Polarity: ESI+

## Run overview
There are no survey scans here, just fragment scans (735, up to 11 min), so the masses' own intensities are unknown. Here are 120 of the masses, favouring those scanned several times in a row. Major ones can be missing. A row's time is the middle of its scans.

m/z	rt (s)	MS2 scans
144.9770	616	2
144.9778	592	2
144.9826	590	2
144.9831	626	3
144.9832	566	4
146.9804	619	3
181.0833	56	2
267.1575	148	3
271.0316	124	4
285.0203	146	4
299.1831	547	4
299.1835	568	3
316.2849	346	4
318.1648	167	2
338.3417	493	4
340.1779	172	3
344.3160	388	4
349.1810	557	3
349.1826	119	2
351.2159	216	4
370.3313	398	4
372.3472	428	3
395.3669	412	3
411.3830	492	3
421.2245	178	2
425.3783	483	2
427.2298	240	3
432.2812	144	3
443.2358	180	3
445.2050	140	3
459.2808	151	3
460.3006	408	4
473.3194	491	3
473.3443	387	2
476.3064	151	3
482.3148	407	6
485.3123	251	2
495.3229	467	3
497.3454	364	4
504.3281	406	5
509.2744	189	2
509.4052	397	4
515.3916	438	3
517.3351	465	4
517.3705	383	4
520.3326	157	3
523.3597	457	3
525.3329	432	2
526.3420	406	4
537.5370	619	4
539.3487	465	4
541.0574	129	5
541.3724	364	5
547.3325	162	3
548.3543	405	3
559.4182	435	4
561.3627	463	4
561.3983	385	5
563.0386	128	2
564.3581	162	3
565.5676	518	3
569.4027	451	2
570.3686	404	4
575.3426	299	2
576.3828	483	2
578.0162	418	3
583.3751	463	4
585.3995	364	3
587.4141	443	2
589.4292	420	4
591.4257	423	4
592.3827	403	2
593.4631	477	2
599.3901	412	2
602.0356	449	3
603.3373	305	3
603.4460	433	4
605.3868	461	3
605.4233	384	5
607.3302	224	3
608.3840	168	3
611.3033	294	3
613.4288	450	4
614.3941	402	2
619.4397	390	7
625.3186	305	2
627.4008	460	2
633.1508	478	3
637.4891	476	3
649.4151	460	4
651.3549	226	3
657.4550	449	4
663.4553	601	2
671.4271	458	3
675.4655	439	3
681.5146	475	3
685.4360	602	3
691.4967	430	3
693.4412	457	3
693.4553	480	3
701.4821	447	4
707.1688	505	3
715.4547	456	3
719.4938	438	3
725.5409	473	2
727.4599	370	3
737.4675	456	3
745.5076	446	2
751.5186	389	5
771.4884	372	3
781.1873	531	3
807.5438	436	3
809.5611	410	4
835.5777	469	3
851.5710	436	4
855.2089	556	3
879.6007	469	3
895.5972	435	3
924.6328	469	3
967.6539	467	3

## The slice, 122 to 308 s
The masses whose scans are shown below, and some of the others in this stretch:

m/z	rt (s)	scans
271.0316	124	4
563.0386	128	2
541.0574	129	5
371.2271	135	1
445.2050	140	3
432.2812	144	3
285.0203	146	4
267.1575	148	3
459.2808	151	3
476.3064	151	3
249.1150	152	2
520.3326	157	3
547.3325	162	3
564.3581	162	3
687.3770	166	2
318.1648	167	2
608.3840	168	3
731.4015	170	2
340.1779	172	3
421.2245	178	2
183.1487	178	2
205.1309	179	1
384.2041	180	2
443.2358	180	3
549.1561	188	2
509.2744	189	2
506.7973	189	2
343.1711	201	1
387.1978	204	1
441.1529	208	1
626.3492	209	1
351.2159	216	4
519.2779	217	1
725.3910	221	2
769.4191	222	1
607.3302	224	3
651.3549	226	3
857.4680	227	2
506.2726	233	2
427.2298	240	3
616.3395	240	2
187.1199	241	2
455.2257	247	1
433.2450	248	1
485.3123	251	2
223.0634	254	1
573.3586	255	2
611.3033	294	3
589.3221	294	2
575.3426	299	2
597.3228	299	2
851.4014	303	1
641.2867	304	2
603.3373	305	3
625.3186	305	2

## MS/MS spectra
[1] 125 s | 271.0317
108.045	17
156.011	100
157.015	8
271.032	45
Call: [M+H]+ of sulfamethizole (C9H10N4O2S2); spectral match. S(=O)(=O)(Nc1nnc(C)s1)c1ccc(N)cc1. Belongs to Benzenoids > Benzene and substituted derivatives.
Annotated peaks: 108.045 C6H6NO+ (C3H5N3OS2 lost); 156.011 C6H6NO2S+ (C3H5N3S lost); 271.032 C9H11N4O2S2+ precursor

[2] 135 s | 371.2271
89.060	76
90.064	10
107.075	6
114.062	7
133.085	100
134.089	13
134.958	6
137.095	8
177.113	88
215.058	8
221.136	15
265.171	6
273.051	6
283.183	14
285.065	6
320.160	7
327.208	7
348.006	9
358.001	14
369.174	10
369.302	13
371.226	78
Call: The ion is C16H35O9+. (p = 0.96).
Annotated peaks: 89.060 C4H9O2+; 133.085 C6H13O3+; 137.095 C9H13O+; 371.226 C16H35O9+ precursor

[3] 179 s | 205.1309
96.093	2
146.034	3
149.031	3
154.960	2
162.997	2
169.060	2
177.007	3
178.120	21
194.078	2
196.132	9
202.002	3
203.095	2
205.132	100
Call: Tentative composition C10H18N2NaO+. A better scan would help confirm this.

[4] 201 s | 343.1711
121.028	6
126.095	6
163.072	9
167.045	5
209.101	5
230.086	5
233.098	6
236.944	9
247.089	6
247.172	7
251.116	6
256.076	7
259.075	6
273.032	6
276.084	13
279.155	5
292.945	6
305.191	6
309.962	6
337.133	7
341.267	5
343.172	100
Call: Tentative composition C15H28NaO7+. Another ion of the same compound would help confirm this.

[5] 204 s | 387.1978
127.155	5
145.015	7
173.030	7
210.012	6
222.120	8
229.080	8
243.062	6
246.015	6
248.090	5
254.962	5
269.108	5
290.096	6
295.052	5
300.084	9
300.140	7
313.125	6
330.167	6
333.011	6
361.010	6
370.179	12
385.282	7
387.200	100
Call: Tentative composition C17H32NaO8+. Another ion of the same compound would help confirm this.

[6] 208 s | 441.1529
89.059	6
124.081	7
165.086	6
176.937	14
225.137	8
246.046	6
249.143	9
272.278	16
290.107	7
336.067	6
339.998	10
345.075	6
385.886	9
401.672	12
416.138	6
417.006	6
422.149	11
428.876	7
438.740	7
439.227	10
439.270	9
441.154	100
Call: Tentative composition C22H26NaO8+. A better scan would help confirm this.

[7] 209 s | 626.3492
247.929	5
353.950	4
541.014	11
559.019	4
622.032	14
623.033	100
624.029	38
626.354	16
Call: Tentative composition C30H53NNaO11+. Another ion of the same compound would help confirm this. Much of the strong signal is not assigned to this ion.

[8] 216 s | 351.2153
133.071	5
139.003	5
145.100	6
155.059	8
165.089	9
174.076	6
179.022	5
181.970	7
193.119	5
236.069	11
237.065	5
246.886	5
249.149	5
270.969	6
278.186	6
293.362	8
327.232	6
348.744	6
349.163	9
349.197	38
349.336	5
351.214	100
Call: Tentative composition C20H31O5+. A better scan would help confirm this.

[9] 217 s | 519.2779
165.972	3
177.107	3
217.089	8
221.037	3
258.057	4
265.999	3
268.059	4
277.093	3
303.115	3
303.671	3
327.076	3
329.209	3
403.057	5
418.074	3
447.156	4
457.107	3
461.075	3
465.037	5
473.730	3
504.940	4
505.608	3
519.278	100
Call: The ion is C23H44NaO11+. Another ion of the same compound would help confirm this.

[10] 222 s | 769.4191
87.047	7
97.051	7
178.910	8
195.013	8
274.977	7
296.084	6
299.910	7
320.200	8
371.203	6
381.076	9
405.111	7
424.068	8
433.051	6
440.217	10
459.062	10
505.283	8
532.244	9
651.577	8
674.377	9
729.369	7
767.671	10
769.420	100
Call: Tentative composition C34H66NaO17+. Another ion of the same compound would help confirm this.

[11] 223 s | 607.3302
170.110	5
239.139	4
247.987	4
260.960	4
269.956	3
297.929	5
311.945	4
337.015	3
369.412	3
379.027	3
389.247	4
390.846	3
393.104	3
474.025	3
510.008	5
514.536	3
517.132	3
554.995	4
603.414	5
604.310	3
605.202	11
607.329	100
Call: Tentative composition C27H52NaO13+. Another ion of the same compound would help confirm this.

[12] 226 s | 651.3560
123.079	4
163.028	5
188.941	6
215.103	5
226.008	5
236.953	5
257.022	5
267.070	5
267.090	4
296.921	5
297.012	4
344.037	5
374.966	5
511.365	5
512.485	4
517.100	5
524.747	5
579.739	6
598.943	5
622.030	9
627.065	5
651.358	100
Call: The ion is C29H56NaO14+. Another ion of the same compound would help confirm this.

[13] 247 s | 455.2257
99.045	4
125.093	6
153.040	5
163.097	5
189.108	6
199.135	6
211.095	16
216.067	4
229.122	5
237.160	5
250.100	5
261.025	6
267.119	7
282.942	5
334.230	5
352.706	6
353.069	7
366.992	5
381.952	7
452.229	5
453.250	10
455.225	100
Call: Tentative composition C21H36NaO9+. A better scan would help confirm this.

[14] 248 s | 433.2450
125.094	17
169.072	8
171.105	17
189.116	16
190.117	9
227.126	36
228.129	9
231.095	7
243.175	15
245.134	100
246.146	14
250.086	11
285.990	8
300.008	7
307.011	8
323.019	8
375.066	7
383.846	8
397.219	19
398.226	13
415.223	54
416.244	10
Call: Tentative composition C21H37O9+. A better scan would help confirm this. Much of the strong signal is not assigned to this ion.

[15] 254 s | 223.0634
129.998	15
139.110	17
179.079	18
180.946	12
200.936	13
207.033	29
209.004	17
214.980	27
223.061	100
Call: Reads as siloxane background ion. A better scan would help confirm this. (p = 0.93)

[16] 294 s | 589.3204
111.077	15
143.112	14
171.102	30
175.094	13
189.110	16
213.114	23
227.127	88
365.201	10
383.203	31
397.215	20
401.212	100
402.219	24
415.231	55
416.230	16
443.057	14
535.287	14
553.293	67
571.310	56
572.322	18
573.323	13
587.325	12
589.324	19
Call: The ion is C29H49O12+. A better scan would help confirm this.

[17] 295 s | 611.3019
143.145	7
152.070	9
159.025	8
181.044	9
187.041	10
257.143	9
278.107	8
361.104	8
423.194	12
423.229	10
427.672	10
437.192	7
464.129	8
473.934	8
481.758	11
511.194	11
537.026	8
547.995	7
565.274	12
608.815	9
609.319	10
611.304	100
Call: Tentative composition C29H48NaO12+. A better scan would help confirm this.

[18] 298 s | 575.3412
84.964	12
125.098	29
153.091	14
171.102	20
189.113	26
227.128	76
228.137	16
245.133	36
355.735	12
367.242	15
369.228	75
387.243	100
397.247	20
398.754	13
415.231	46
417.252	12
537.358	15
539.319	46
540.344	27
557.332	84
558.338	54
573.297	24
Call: Ion C29H51O11+, likely [M+H]+ of C29H50O11; structure open.

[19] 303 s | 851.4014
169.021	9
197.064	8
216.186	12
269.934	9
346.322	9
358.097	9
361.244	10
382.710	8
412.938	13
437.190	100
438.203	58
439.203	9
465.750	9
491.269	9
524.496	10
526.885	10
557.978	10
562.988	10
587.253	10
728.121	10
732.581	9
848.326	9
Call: Tentative composition C48H60NaO12+. A better scan would help confirm this. (p = 0.77).
Annotated peaks: 197.064 C6H13O7+; 216.186 C16H24+•; 437.190 C33H25O+; 438.203 C26H30O6+•

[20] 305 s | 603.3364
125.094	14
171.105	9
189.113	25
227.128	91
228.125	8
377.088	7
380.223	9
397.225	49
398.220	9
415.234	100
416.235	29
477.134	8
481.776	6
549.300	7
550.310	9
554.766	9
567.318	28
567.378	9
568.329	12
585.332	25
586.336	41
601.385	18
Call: Tentative composition C30H51O12+. Another ion of the same compound would help confirm this.

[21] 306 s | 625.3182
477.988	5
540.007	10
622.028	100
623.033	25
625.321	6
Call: Tentative composition C30H50NaO12+. Another ion of the same compound would help confirm this. Much of the strong signal is not assigned to this ion.

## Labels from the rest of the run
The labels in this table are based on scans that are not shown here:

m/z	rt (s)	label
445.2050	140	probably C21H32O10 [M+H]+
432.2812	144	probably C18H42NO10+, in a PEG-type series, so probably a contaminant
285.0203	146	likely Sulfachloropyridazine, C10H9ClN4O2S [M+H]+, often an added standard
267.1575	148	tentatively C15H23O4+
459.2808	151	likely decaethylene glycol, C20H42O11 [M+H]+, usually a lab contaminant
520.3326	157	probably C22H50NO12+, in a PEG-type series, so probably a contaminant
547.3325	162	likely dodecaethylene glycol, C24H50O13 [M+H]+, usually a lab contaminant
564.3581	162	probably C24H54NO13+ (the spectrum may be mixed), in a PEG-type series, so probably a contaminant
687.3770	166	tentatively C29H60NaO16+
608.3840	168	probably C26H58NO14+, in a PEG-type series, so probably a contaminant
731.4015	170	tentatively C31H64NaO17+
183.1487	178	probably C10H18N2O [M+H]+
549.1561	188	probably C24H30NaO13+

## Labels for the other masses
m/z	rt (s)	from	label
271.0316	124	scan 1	putatively sulfamethizole, C9H10N4O2S2 [M+H]+, often an added standard
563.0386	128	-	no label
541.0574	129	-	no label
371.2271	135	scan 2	C16H35O9+, in a PEG-type series, so probably a contaminant
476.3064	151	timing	probably [M+NH4]+ of the molecule that gives 459.2808 (likely decaethylene glycol), usually a lab contaminant
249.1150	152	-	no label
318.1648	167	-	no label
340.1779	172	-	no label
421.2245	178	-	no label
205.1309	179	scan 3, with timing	probably [M+Na]+ of the molecule that gives 183.1487 (C10H18N2O)
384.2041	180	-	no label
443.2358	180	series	probably a PEG-type polymer or detergent, one of a series with steps of C2H4O
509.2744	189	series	probably a PEG-type polymer or detergent, one of a series with steps of C2H4O
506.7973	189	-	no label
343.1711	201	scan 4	tentatively C15H28NaO7+
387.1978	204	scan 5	tentatively C17H32NaO8+
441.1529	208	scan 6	tentatively C22H26NaO8+
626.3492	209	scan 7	tentatively C30H53NNaO11+ (the spectrum may be mixed)
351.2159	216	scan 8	tentatively C20H31O5+
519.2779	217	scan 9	probably C23H44NaO11+
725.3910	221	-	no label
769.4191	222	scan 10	tentatively C34H66NaO17+
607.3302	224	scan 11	tentatively C27H52NaO13+
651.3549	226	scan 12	probably C29H56NaO14+
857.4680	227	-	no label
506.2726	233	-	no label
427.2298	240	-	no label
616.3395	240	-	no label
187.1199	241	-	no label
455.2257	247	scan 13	tentatively C21H36NaO9+
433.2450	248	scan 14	tentatively C21H37O9+ (the spectrum may be mixed)
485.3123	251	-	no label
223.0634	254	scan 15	probably a siloxane background ion
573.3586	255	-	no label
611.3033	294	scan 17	tentatively C29H48NaO12+
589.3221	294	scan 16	probably C29H49O12+
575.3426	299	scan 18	probably C29H50O11 [M+H]+
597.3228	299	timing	probably [M+Na]+ of the molecule that gives 575.3426 (C29H50O11)
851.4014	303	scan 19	tentatively C48H60NaO12+
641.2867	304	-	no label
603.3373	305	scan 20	tentatively C30H51O12+
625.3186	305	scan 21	tentatively C30H50NaO12+ (the spectrum may be mixed)

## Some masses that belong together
- At 151 s, 2 masses probably come from one molecule, likely decaethylene glycol (C20H42O11), usually a lab contaminant: 459.2808 [M+H]+ and 476.3064 [M+NH4]+.
- At 178 s, 2 masses probably come from one molecule, C10H18N2O: 183.1487 [M+H]+ and 205.1309 [M+Na]+.
- At 299 s, 2 masses probably come from one molecule, C29H50O11: 575.3426 [M+H]+ and 597.3228 [M+Na]+.